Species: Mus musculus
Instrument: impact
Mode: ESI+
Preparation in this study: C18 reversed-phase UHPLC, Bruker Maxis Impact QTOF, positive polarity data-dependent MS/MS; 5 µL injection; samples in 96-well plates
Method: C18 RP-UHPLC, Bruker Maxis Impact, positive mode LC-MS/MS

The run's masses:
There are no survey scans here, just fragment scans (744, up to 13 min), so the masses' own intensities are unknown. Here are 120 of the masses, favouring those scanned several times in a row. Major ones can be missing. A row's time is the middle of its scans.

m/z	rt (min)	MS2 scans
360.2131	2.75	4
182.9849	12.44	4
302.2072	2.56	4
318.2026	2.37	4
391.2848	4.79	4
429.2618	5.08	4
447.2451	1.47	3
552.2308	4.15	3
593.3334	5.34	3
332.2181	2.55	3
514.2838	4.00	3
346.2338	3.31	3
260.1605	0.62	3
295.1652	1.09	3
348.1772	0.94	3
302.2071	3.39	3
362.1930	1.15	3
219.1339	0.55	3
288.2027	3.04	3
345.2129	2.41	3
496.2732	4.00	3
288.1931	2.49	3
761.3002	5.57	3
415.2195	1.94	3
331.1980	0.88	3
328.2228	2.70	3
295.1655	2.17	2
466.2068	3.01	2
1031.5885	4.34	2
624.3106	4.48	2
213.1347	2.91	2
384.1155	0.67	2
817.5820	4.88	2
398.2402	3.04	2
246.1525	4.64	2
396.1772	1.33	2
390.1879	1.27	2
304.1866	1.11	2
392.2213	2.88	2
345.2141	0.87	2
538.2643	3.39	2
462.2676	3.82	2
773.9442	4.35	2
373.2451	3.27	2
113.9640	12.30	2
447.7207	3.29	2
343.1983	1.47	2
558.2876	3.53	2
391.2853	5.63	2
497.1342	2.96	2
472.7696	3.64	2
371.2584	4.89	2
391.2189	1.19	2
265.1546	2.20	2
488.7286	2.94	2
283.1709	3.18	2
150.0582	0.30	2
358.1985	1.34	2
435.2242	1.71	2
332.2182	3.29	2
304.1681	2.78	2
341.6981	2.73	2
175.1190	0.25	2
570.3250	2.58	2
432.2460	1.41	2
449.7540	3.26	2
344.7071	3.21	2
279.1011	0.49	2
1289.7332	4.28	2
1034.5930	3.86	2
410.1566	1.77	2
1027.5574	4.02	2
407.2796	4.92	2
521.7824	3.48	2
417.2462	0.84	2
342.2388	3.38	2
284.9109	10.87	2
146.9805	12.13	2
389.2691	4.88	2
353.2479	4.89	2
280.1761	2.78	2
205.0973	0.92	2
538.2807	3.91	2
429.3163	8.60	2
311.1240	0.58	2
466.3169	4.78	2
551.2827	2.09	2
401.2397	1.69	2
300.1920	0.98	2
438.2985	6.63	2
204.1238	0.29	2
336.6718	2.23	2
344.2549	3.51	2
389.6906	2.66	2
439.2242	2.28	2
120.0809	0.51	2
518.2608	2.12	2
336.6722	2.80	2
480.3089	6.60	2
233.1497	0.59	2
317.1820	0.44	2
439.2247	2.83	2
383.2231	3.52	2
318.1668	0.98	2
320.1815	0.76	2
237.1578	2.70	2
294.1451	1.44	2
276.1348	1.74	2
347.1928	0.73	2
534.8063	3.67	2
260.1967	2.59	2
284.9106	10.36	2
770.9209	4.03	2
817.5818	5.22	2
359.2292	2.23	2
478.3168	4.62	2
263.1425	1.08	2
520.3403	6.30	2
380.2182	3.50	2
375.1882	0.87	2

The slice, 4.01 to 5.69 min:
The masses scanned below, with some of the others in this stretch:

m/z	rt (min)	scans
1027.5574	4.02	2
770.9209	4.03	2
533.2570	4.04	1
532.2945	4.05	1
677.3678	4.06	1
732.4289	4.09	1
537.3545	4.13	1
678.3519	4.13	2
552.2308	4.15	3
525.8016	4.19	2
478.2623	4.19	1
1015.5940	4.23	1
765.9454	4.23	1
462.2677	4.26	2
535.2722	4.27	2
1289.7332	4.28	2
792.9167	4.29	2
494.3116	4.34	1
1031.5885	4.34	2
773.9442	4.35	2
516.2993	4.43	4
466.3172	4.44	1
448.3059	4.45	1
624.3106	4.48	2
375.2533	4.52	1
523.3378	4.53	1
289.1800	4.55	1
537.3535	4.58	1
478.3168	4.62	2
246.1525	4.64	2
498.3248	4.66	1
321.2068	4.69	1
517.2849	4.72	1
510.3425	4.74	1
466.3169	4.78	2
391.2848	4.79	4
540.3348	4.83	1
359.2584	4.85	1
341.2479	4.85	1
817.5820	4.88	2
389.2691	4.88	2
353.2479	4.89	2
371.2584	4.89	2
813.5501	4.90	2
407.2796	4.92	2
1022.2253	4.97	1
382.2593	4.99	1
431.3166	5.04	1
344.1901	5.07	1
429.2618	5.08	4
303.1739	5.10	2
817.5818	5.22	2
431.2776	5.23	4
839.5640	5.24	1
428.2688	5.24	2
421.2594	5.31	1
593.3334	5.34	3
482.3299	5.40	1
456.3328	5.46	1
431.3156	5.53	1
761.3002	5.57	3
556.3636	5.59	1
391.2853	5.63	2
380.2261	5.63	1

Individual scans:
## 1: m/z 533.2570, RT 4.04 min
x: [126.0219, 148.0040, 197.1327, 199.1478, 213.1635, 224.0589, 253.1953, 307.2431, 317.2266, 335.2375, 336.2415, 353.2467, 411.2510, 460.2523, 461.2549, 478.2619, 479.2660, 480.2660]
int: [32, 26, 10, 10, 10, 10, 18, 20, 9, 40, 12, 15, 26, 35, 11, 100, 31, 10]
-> No formula scored well. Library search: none.

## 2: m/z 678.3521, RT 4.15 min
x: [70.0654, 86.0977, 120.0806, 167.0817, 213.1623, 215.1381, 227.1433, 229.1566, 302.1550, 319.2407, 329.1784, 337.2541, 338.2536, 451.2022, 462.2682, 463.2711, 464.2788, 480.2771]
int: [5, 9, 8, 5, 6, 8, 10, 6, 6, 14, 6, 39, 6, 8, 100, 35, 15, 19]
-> Ion formula C32H56NO12S+; adduct and structure open.

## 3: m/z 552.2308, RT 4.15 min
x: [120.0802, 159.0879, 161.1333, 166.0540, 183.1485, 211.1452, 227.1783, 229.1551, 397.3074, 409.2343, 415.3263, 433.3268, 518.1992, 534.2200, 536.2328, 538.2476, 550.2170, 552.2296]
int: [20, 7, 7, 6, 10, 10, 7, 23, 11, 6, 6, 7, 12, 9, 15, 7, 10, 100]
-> Best ion formula, uncertain: C24H34N5O10+. The call may need more than this one scan.

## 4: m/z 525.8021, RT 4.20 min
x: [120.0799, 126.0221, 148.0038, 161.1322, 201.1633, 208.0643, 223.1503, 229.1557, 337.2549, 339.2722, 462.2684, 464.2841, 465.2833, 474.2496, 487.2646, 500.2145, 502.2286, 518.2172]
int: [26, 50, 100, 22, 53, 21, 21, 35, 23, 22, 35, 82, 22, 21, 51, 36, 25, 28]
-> Low-mass fragments fit 161.1322 C12H17+. No formula scored well. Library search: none.

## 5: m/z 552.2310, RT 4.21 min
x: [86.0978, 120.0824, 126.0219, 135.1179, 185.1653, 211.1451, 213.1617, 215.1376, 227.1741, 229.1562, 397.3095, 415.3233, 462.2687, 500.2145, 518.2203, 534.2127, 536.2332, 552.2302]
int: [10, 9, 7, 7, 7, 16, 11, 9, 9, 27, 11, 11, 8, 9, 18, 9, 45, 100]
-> Best ion formula, uncertain: C24H34N5O10+. The call may need more than this one scan.

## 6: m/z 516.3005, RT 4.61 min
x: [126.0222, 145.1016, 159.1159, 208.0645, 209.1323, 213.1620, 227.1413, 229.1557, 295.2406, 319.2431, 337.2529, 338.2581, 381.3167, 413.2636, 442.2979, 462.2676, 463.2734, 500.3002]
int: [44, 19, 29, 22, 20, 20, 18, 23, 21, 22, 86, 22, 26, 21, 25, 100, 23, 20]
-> Tentatively Taurocholic acid, CC(CCC(=O)NCCS(=O)(=O)O)C1CCC2C3C(O)CC4CC(O)CCC4(C)C3CC(O)C12C or a related isomer (C26H45NO7S, [M+H]+).

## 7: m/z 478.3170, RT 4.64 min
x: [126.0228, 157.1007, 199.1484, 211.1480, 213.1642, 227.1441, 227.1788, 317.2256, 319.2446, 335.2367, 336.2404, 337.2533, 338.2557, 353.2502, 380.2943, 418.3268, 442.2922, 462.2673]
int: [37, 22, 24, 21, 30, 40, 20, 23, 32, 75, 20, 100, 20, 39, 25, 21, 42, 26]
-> Likely Ser-CA, CC(CCC(=O)NC(CO)C(=O)O)C1CCC2C3C(O)CC4CC(O)CCC4(C)C3CC(O)C12C or a close isomer (C27H45NO7, [M+H-H2O]+). Confidence 0.70. Class: Steroids and steroid derivatives.
Annotated peaks:
157.1007: C12H13+
199.1484: C15H19+
211.1480: C16H19+
213.1642: C16H21+
227.1441: C16H19O+
227.1788: C17H23+
317.2256: C24H29+
335.2367: C24H31O+
337.2533: C24H33O+
380.2943: C26H38NO+

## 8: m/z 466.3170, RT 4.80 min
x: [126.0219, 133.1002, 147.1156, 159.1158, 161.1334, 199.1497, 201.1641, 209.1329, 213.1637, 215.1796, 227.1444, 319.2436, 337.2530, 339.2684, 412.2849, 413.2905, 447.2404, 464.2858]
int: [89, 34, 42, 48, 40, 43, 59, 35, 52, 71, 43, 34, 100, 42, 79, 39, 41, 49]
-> glycocholic acid, CC(CCC(=O)NCC(=O)O)C1CCC2C3C(O)CC4CC(O)CCC4(C)C3CC(O)C12C or a close isomer (C26H43NO6, [M+H]+).

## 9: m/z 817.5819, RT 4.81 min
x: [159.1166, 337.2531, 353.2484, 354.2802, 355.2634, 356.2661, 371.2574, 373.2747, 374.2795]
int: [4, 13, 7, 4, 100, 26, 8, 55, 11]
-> Ion formula C48H81O10+; adduct and structure open. Confidence 1.00. Class: Steroids and steroid derivatives.
Annotated peaks:
159.1166: C12H15+
337.2531: C24H33O+
353.2484: C24H33O2+
355.2634: C24H35O2+
371.2574: C24H35O3+
373.2747: C24H37O3+

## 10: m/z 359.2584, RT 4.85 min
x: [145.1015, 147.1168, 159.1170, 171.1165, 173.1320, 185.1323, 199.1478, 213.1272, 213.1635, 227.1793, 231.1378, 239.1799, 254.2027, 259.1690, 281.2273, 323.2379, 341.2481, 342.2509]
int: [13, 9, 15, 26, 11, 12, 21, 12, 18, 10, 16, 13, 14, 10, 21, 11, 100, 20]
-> Ion formula C23H35O3+; adduct and structure open. Confidence 1.00. Class: Steroids and steroid derivatives.
Annotated peaks:
145.1015: C11H13+
147.1168: C11H15+
159.1170: C12H15+
171.1165: C13H15+
173.1320: C13H17+
185.1323: C14H17+
199.1478: C15H19+
213.1272: C15H17O+
213.1635: C16H21+
227.1793: C17H23+
231.1378: C15H19O2+
239.1799: C18H23+
254.2027: C19H26+•
259.1690: C17H23O2+
281.2273: C21H29+
323.2379: C23H31O+
341.2481: C23H33O2+

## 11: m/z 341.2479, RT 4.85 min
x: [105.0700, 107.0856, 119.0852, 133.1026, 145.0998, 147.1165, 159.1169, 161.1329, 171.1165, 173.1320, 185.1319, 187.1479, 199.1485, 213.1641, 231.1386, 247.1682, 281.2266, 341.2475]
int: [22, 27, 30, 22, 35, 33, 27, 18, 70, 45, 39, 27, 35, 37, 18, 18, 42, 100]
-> Ion formula C23H33O2+; adduct and structure open. Confidence 1.00. Class: Steroids and steroid derivatives.
Annotated peaks:
105.0700: C8H9+
107.0856: C8H11+
119.0852: C9H11+
147.1165: C11H15+
159.1169: C12H15+
161.1329: C12H17+
171.1165: C13H15+
173.1320: C13H17+
185.1319: C14H17+
187.1479: C14H19+
199.1485: C15H19+
213.1641: C16H21+
231.1386: C15H19O2+
281.2266: C21H29+
341.2475: precursor

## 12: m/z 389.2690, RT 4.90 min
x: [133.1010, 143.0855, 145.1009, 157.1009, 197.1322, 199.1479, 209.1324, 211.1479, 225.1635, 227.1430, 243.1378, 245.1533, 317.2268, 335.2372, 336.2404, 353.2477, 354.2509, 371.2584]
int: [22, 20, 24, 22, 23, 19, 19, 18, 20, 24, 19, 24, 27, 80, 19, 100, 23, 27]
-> Ion formula C24H37O4+; adduct and structure open. Confidence 1.00. Class: Steroids and steroid derivatives.
Annotated peaks:
133.1010: C10H13+
143.0855: C11H11+
145.1009: C11H13+
157.1009: C12H13+
197.1322: C15H17+
199.1479: C15H19+
209.1324: C16H17+
211.1479: C16H19+
225.1635: C17H21+
227.1430: C16H19O+
243.1378: C16H19O2+
245.1533: C16H21O2+
317.2268: C24H29+
335.2372: C24H31O+
353.2477: C24H33O2+
371.2584: C24H35O3+

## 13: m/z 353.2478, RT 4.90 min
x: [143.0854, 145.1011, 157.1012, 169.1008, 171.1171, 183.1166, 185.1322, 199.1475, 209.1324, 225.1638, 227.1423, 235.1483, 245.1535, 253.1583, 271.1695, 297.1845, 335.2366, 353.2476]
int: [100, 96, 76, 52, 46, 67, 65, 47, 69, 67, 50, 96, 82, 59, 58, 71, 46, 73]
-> Ion formula C24H33O2+; adduct and structure open. Confidence 1.00. Class: Steroids and steroid derivatives. Possibly formed in the source.
Annotated peaks:
143.0854: C11H11+
145.1011: C11H13+
157.1012: C12H13+
169.1008: C13H13+
171.1171: C13H15+
183.1166: C14H15+
185.1322: C14H17+
199.1475: C15H19+
209.1324: C16H17+
225.1638: C17H21+
227.1423: C16H19O+
235.1483: C18H19+
245.1535: C16H21O2+
253.1583: C18H21O+
271.1695: C18H23O2+
297.1845: C20H25O2+
335.2366: C24H31O+
353.2476: precursor

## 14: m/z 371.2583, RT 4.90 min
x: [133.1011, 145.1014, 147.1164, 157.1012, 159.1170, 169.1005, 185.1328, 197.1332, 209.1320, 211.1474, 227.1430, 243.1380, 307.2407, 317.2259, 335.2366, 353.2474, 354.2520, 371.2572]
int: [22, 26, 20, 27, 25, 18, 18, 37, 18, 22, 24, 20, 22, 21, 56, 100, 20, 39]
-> Ion formula C24H35O3+; adduct and structure open. Confidence 1.00. Class: Steroids and steroid derivatives. Possibly formed in the source.
Annotated peaks:
133.1011: C10H13+
145.1014: C11H13+
147.1164: C11H15+
157.1012: C12H13+
159.1170: C12H15+
169.1005: C13H13+
185.1328: C14H17+
197.1332: C15H17+
209.1320: C16H17+
211.1474: C16H19+
227.1430: C16H19O+
243.1380: C16H19O2+
317.2259: C24H29+
335.2366: C24H31O+
353.2474: C24H33O2+
371.2572: precursor

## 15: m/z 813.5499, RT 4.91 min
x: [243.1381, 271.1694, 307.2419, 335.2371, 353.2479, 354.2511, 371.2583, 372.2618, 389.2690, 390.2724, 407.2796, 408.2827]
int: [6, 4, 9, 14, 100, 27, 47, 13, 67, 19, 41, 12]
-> Ion formula C48H77O10+; adduct and structure open. Confidence 1.00. Class: Steroids and steroid derivatives.
Annotated peaks:
243.1381: C16H19O2+
271.1694: C18H23O2+
307.2419: C23H31+
335.2371: C24H31O+
353.2479: C24H33O2+
371.2583: C24H35O3+
389.2690: C24H37O4+
407.2796: C24H39O5+

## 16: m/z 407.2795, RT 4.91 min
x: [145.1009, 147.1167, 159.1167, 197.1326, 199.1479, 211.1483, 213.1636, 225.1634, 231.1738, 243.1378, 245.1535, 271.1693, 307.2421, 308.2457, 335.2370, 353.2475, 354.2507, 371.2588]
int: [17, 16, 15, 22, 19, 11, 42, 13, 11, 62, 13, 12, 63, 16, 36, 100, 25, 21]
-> C24H38O5, seen as [M+H]+. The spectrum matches 3-alpha-7-beta-12-keto, CC(CCC(=O)O)C1CCC2C3C(O)CC4CC(O)CCC4(C)C3CC(=O)C12C (MSI level 2). Stereochemistry is not determined. Class: Lipids and lipid-like molecules > Steroids and steroid derivatives.
Annotated peaks:
145.1009: C11H13+
147.1167: C11H15+
159.1167: C12H15+
197.1326: C15H17+
199.1479: C15H19+
211.1483: C16H19+
213.1636: C16H21+
231.1738: C16H23O+
245.1535: C16H21O2+
307.2421: C23H31+
335.2370: C24H31O+
353.2475: C24H33O2+
371.2588: C24H35O3+

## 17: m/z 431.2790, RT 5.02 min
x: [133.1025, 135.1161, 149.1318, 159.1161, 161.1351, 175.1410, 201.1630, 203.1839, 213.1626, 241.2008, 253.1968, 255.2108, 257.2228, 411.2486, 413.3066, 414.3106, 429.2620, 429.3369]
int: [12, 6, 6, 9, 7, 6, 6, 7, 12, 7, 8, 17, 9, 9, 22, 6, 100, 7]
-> Best ion formula, uncertain: C26H39O5+.

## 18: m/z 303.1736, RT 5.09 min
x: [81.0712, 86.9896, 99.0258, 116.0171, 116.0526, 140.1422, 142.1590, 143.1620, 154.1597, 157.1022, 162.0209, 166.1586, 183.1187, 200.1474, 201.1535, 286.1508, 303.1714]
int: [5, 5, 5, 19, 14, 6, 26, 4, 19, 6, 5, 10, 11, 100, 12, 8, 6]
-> Likely 2-[(2-octyl-1,3-thiazolidine-4-carbonyl)amino]acetic acid, CCCCCCCCC1NC(C(=O)NCC(=O)O)CS1 or a close isomer (C14H26N2O3S, [M+H]+). Confidence 0.71. Class: Carboxylic acids and derivatives.
Annotated peaks:
86.9896: C3H3OS+
99.0258: C5H7S+
116.0171: C4H6NOS+
116.0526: C5H10NS+
142.1590: C9H20N+
154.1597: C10H20N+
157.1022: C12H13+
166.1586: C11H20N+
200.1474: C11H22NS+
303.1714: precursor

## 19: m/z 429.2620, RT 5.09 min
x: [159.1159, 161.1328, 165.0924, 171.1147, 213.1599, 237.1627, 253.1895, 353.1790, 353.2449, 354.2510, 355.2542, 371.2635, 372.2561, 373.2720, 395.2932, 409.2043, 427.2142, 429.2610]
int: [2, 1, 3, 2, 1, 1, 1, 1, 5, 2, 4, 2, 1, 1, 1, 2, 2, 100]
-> Ion formula C24H38NaO5+; adduct and structure open.

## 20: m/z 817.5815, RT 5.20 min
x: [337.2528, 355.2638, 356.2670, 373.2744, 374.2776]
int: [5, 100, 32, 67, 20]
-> Ion formula C48H81O10+; adduct and structure open. Confidence 1.00. Class: Steroids and steroid derivatives.
Annotated peaks:
337.2528: C24H33O+
355.2638: C24H35O2+
373.2744: C24H37O3+

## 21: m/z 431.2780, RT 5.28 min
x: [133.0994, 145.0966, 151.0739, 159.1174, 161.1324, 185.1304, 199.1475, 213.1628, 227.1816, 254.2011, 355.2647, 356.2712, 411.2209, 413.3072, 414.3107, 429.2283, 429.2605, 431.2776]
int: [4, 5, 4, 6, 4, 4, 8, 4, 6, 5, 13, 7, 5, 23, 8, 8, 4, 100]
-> Best ion formula, uncertain: C24H40NaO5+.

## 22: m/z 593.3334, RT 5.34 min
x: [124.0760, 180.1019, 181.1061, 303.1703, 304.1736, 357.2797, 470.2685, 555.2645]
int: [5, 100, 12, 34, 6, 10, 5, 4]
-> [M+H]+ of C33H44N4O6; best candidate, uncertain: Urobilinogen, CCC1=C(C)C(Cc2[nH]c(Cc3[nH]c(CC4NC(=O)C(C)=C4CC)c(C)c3CCC(=O)O)c(CCC(=O)O)c2C)NC1=O. Confidence 0.63. Class: Tetrapyrroles and derivatives.
Annotated peaks:
124.0760: C7H10NO+
180.1019: C10H14NO2+
303.1703: C17H23N2O3+
357.2797: C24H37O2+
470.2685: C31H36NO3+
Structure candidates for C33H44N4O6 [M+H]+, most likely first:
Urobilinogen, CCC1=C(C)C(Cc2[nH]c(Cc3[nH]c(CC4NC(=O)C(C)=C4CC)c(C)c3CCC(=O)O)c(CCC(=O)O)c2C)NC1=O (0.63)
CCC1=C(C)C(Cc2[nH]c(Cc3[nH]c(CC4NC(=O)C(CC)=C4C)c(C)c3CCC(=O)O)c(CCC(=O)O)c2C)NC1=O (0.06)
none of these (0.31)

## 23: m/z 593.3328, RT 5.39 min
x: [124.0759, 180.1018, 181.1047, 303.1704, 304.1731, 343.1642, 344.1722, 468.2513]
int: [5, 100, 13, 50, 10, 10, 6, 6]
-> [M+H]+ of C33H44N4O6; best candidate, uncertain: Urobilinogen, CCC1=C(C)C(Cc2[nH]c(Cc3[nH]c(CC4NC(=O)C(C)=C4CC)c(C)c3CCC(=O)O)c(CCC(=O)O)c2C)NC1=O. Confidence 0.65. Class: Tetrapyrroles and derivatives.
Annotated peaks:
124.0759: C7H10NO+
180.1018: C10H14NO2+
303.1704: C17H23N2O3+
343.1642: C19H23N2O4+
Structure candidates for C33H44N4O6 [M+H]+, most likely first:
Urobilinogen, CCC1=C(C)C(Cc2[nH]c(Cc3[nH]c(CC4NC(=O)C(C)=C4CC)c(C)c3CCC(=O)O)c(CCC(=O)O)c2C)NC1=O (0.65)
CCC1=C(C)C(Cc2[nH]c(Cc3[nH]c(CC4NC(=O)C(CC)=C4C)c(C)c3CCC(=O)O)c(CCC(=O)O)c2C)NC1=O (0.06)
none of these (0.29)

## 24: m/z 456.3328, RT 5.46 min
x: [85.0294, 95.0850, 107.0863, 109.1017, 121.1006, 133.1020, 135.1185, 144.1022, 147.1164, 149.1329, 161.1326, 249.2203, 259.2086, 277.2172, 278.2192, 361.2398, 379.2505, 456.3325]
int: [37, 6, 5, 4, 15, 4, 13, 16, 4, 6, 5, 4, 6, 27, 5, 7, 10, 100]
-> Lipid: CAR 18:2;O2 (C25H45NO6, [M+H]+). Only the carbons, unsaturation and extra oxygens of the chain are known.
Annotated peaks:
85.0294: C4H5O2+
95.0850: C7H11+
107.0863: C8H11+
109.1017: C8H13+
121.1006: C9H13+
133.1020: C10H13+
144.1022: C7H14NO2+
147.1164: C11H15+
149.1329: C11H17+
161.1326: C12H17+
277.2172: C18H29O2+
456.3325: precursor

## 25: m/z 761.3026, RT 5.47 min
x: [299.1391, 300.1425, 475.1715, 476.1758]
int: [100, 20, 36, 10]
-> Tentatively Bilirubin glucuronide, C=CC1=C(C)C(=Cc2[nH]c(Cc3[nH]c(C=C4NC(=O)C(C)=C4C=C)c(C)c3CCC(=O)O)c(CCC(=O)OC3OC(C(=O)O)C(O)C(O)C3O)c2C)NC1=O or a related isomer (C39H44N4O12, [M+H]+). Confidence 0.53. Class: Tetrapyrroles and derivatives.
Annotated peaks:
299.1391: C17H19N2O3+
475.1715: C23H27N2O9+
Structure candidates for C39H44N4O12 [M+H]+, most likely first:
Bilirubin glucuronide, C=CC1=C(C)C(=Cc2[nH]c(Cc3[nH]c(C=C4NC(=O)C(C)=C4C=C)c(C)c3CCC(=O)O)c(CCC(=O)OC3OC(C(=O)O)C(O)C(O)C3O)c2C)NC1=O (0.23)
mono(glucosyluronic acid)bilirubin, C=CC1=C(C)C(=Cc2[nH]c(Cc3[nH]c(C=C4NC(=O)C(C)=C4C=C)c(C)c3CCC(=O)OC3OC(C(=O)O)C(O)C(O)C3O)c(CCC(=O)O)c2C)NC1=O (0.21)
C=CC1=C(C)C(=Cc2[nH]c(Cc3[nH]c(C=C4NC(=O)C(C)=C4C=C)c(C)c3CCC(=O)O)c(CCC(=O)OC3C(O)C(O)OC(C(=O)O)C3O)c2C)NC1=O (0.03)
C=CC1=C(C)C(=Cc2[nH]c(Cc3[nH]c(C=C4NC(=O)C(C)=C4C=C)c(C)c3CCC(=O)O)c(CCC(=O)OC3C(O)OC(C(=O)O)C(O)C3O)c2C)NC1=O (0.03)
none of these (0.50)

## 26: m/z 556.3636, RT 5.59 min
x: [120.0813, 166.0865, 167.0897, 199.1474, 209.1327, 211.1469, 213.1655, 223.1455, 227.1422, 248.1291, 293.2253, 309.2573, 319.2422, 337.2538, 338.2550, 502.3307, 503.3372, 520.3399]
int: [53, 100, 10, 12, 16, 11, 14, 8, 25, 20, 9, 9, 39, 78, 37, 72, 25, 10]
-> Putatively Phe-CA (C33H49NO6, [M+H]+): CC(CCC(=O)NC(Cc1ccccc1)C(=O)O)C1CCC2C3C(O)CC4CC(O)CCC4(C)C3CC(O)C12C.
Annotated peaks:
166.0865: C9H12NO2+ from *NC(Cc1ccccc1)C(=O)O
199.1474: C15H19+
209.1327: C16H17+
227.1422: C16H19O+
248.1291: C14H18NO3+ from *C(C)CCC(=O)NC(Cc1ccccc1)C(=O)O
309.2573: C23H33+
319.2422: C24H31+
337.2538: C24H33O+
502.3307: C33H44NO3+
503.3372: C30H47O6+

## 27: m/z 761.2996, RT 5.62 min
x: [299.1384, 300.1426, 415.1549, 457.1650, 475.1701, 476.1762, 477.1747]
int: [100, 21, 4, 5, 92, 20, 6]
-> Tentatively Bilirubin glucuronide, C=CC1=C(C)C(=Cc2[nH]c(Cc3[nH]c(C=C4NC(=O)C(C)=C4C=C)c(C)c3CCC(=O)O)c(CCC(=O)OC3OC(C(=O)O)C(O)C(O)C3O)c2C)NC1=O or a related isomer (C39H44N4O12, [M+H]+). Confidence 0.52. Class: Tetrapyrroles and derivatives.
Annotated peaks:
299.1384: C17H19N2O3+
457.1650: C28H25O6+
475.1701: C23H27N2O9+
Structure candidates for C39H44N4O12 [M+H]+, most likely first:
Bilirubin glucuronide, C=CC1=C(C)C(=Cc2[nH]c(Cc3[nH]c(C=C4NC(=O)C(C)=C4C=C)c(C)c3CCC(=O)O)c(CCC(=O)OC3OC(C(=O)O)C(O)C(O)C3O)c2C)NC1=O (0.23)
mono(glucosyluronic acid)bilirubin, C=CC1=C(C)C(=Cc2[nH]c(Cc3[nH]c(C=C4NC(=O)C(C)=C4C=C)c(C)c3CCC(=O)OC3OC(C(=O)O)C(O)C(O)C3O)c(CCC(=O)O)c2C)NC1=O (0.21)
C=CC1=C(C)C(=Cc2[nH]c(Cc3[nH]c(C=C4NC(=O)C(C)=C4C=C)c(C)c3CCC(=O)O)c(CCC(=O)OC3C(O)C(O)OC(C(=O)O)C3O)c2C)NC1=O (0.03)
C=CC1=C(C)C(=Cc2[nH]c(Cc3[nH]c(C=C4NC(=O)C(C)=C4C=C)c(C)c3CCC(=O)O)c(CCC(=O)OC3C(O)OC(C(=O)O)C(O)C3O)c2C)NC1=O (0.03)
none of these (0.50)

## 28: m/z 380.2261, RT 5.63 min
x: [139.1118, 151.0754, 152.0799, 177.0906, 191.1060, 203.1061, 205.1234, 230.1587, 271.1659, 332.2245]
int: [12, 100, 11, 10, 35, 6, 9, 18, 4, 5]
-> Ion formula C21H34NO3S+; adduct and structure open. Confidence 0.92. Class: Benzopyrans.
Annotated peaks:
139.1118: C9H15O+
151.0754: C9H11O2+
177.0906: C11H13O2+
191.1060: C12H15O2+
203.1061: C13H15O2+
205.1234: C13H17O2+

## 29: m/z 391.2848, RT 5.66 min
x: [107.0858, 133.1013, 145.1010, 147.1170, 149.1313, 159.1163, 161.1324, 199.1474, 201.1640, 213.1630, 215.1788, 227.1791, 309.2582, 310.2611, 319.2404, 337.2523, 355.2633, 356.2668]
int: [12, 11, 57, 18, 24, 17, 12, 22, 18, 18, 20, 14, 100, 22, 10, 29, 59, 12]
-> [M+H]+, C24H38O4, CC(CCC(=O)O)C1CCC2C3CCC4CC(O)CCC4(C)C3CC(=O)C12C, 12-Ketolithocholic acid [level 2] No standard was run, so an isomer is possible. Belongs to Steroids and steroid derivatives.
Annotated peaks:
107.0858: C8H11+
133.1013: C10H13+
145.1010: C11H13+
147.1170: C11H15+
159.1163: C12H15+
161.1324: C12H17+
199.1474: C15H19+
201.1640: C15H21+
213.1630: C16H21+
215.1788: C16H23+
227.1791: C17H23+
309.2582: C23H33+
337.2523: C24H33O+
355.2633: C24H35O2+

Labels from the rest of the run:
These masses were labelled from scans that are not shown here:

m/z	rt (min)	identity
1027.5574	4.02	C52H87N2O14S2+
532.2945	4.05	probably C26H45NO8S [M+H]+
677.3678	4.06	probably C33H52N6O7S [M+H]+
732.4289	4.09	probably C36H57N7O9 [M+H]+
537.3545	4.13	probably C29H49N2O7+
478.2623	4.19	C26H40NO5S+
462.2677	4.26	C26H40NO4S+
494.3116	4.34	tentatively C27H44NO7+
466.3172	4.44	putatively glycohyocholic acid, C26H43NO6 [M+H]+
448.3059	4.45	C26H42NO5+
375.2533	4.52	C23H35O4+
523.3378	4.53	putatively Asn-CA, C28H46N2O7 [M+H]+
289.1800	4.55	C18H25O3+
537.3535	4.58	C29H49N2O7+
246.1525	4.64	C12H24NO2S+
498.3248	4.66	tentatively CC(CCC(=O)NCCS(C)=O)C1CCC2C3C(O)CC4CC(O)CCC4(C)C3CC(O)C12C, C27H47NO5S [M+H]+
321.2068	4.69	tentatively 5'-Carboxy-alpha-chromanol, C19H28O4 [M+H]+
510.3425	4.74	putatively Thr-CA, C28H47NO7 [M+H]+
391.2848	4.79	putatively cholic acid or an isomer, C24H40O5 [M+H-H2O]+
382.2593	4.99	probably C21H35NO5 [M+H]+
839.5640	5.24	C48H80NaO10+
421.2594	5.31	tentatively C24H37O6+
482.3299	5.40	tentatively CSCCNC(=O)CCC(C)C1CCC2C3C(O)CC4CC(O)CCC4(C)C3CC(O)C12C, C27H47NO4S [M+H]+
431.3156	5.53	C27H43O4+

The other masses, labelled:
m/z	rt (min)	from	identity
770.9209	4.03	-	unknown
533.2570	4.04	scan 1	unknown
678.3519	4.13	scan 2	probably C32H56NO12S+
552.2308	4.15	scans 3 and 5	tentatively C24H34N5O10+
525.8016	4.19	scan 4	unknown
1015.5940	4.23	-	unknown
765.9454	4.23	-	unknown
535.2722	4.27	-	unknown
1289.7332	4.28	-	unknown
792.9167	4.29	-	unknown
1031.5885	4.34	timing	probably [2M+H]+ of the molecule that gives 516.2993 (tentatively Taurocholic acid or an isomer)
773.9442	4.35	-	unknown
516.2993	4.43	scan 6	tentatively Taurocholic acid or an isomer, C26H45NO7S [M+H]+
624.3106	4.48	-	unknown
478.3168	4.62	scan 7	likely Ser-CA or an isomer, C27H45NO7 [M+H-H2O]+
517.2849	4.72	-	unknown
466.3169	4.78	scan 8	likely glycocholic acid or an isomer, C26H43NO6 [M+H]+
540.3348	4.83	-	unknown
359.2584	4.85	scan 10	C23H35O3+
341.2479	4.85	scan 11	C23H33O2+
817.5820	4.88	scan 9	C48H81O10+
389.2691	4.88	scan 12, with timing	probably [M+H-H2O]+ of the molecule that gives 407.2796 (putatively 3-alpha-7-beta-12-keto)
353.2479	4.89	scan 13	C24H33O2+
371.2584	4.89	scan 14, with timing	probably [M+H-2H2O]+ of the molecule that gives 407.2796 (putatively 3-alpha-7-beta-12-keto)
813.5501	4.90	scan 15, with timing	probably [2M+H]+ of the molecule that gives 407.2796 (putatively 3-alpha-7-beta-12-keto)
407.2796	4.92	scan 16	putatively 3-alpha-7-beta-12-keto, C24H38O5 [M+H]+
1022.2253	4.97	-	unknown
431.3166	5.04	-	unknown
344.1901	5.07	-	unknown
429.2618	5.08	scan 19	probably C24H38NaO5+
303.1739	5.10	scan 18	likely 2-[(2-octyl-1,3-thiazolidine-4-carbonyl)amino]acetic acid or an isomer, C14H26N2O3S [M+H]+
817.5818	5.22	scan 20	C48H81O10+
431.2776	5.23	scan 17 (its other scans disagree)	tentatively C26H39O5+
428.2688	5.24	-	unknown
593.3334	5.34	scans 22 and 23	tentatively Urobilinogen, C33H44N4O6 [M+H]+
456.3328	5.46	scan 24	CAR 18:2;O2, C25H45NO6 [M+H]+
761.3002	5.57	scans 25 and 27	tentatively Bilirubin glucuronide or an isomer, C39H44N4O12 [M+H]+
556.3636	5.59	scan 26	putatively Phe-CA, C33H49NO6 [M+H]+
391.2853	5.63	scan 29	putatively 12-Ketolithocholic acid, C24H38O4 [M+H]+
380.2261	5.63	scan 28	C21H34NO3S+

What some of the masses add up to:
- At 4.43 min, 2 masses probably come from one molecule, tentatively Taurocholic acid or an isomer (C26H45NO7S): 516.2993 [M+H]+ and 1031.5885 [2M+H]+.
- At 4.92 min, 4 masses probably come from one molecule, putatively 3-alpha-7-beta-12-keto (C24H38O5): 407.2796 [M+H]+, 389.2691 [M+H-H2O]+, 371.2584 [M+H-2H2O]+ and 813.5501 [2M+H]+.